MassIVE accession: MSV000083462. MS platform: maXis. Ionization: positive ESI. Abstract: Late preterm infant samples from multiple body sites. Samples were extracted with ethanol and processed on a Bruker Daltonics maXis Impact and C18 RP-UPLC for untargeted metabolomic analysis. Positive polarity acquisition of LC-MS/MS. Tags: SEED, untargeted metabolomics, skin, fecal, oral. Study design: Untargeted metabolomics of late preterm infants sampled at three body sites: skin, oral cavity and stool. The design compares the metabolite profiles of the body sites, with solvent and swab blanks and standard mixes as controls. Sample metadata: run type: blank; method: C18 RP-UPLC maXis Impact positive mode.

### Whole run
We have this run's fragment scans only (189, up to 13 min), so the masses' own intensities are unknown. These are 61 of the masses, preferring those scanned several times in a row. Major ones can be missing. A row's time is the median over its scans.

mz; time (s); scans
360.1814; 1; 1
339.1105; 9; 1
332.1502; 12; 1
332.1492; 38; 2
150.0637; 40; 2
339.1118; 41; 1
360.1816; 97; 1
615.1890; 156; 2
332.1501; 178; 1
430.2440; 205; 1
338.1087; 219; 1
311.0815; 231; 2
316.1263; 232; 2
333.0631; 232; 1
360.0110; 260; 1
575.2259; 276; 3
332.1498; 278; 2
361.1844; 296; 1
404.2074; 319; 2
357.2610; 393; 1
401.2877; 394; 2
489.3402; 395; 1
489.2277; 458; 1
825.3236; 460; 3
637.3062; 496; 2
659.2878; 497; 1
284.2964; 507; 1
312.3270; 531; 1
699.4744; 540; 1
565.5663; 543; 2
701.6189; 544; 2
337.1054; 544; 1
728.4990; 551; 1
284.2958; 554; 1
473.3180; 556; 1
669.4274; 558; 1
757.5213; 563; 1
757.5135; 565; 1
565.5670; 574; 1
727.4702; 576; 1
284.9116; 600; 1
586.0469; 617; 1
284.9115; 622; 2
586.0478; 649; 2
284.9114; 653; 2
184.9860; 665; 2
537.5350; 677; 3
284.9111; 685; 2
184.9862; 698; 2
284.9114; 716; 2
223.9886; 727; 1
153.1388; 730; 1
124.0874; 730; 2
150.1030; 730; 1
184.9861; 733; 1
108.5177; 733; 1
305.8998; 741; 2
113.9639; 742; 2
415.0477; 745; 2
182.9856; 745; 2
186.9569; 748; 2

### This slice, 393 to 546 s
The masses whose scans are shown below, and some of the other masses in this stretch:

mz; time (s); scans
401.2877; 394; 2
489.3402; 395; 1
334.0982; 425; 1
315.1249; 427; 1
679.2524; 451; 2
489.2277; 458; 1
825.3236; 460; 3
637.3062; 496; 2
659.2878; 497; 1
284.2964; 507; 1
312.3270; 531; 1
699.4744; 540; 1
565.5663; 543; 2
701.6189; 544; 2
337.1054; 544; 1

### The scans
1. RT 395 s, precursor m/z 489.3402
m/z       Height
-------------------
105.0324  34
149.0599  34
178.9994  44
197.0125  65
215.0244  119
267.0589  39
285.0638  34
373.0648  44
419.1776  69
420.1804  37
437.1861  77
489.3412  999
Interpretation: Ion formula probably C24H50NaO8+. This ion alone may not settle the call.

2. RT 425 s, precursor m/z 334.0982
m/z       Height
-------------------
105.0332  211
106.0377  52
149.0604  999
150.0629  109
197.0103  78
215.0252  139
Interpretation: Formula: undetermined. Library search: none.

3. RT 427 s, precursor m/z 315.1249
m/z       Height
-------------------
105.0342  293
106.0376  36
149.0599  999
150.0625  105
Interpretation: Likely Diethylene glycol dibenzoate, O=C(OCCOCCOC(=O)c1ccccc1)c1ccccc1 or a close isomer (C18H18O5, [M+H]+).
Assigned peaks:
  149.0599 C9H9O2+ loss of C9H10O3
  105.0342 C7H5O+
Possible structures for C18H18O5 [M+H]+ (probability):
  Diethylene glycol dibenzoate, O=C(OCCOCCOC(=O)c1ccccc1)c1ccccc1 (45%)
  something else (55%)

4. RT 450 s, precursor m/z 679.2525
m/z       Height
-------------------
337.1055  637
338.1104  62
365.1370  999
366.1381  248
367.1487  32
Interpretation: Tentative formulas, best first: C40H39O10+ 0.17. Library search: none.

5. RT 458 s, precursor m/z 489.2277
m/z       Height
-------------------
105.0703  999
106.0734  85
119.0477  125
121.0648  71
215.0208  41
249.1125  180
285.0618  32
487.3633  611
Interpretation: Ion formula probably C30H33O6+. This ion alone may not settle the call.
Assigned peaks:
  249.1125 C14H17O4+
  121.0648 C8H9O+
  119.0477 C8H7O+
  105.0703 C8H9+

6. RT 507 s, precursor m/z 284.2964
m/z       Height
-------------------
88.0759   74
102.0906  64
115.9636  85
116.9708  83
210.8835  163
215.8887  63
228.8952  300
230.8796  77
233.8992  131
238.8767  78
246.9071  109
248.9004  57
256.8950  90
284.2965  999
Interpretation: Likely inorganic or metal-containing ion.

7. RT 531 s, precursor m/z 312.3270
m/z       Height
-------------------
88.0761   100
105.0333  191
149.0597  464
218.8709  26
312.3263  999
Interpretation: Composition C20H42NO+; not identified further. This scan alone may not settle the call.

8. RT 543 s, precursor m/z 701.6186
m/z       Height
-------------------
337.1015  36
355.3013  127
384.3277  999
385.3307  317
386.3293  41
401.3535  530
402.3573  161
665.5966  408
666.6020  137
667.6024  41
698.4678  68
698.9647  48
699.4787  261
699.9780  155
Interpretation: Ion formula probably C44H81N2O4+. Class: Fatty Acyls.
Assigned peaks:
  665.5966 C44H77N2O2+ loss of 2 H2O
  401.3535 C26H45N2O+
  384.3277 C26H42NO+
  355.3013 C25H39O+
Possible structures for C44H80N2O4 [M+H]+ (probability):
  CCCCCCC(O)CCCCCCCCCCC(=O)NCc1cccc(CNC(=O)CCCCCCCCCCC(O)CCCCCC)c1 (28%)
  CCCCCCC(O)CCCCCCCCCCC(=O)NCc1ccc(CNC(=O)CCCCCCCCCCC(O)CCCCCC)cc1 (17%)
  CCCCCCCC(O)CCCCCCCCCC(=O)NCc1cccc(CNC(=O)CCCCCCCCCC(O)CCCCCCC)c1 (3%)
  something else (52%)

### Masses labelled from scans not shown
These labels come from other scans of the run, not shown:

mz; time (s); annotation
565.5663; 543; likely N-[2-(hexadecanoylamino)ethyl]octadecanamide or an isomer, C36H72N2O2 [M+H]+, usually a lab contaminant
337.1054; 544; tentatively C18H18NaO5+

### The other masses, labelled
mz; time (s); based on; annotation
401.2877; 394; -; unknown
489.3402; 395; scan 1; tentatively C24H50NaO8+
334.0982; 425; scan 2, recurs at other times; unknown (perhaps background, or a peak's tail)
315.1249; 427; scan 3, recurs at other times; likely Diethylene glycol dibenzoate or an isomer, C18H18O5 [M+H]+, usually a lab contaminant (perhaps background, or a peak's tail)
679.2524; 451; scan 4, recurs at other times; unknown (perhaps background, or a peak's tail)
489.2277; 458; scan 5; tentatively C30H33O6+
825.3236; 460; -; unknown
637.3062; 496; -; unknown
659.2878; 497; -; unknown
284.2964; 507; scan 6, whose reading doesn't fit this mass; unknown
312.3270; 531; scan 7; probably C20H42NO+
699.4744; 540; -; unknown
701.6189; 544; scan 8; tentatively C44H81N2O4+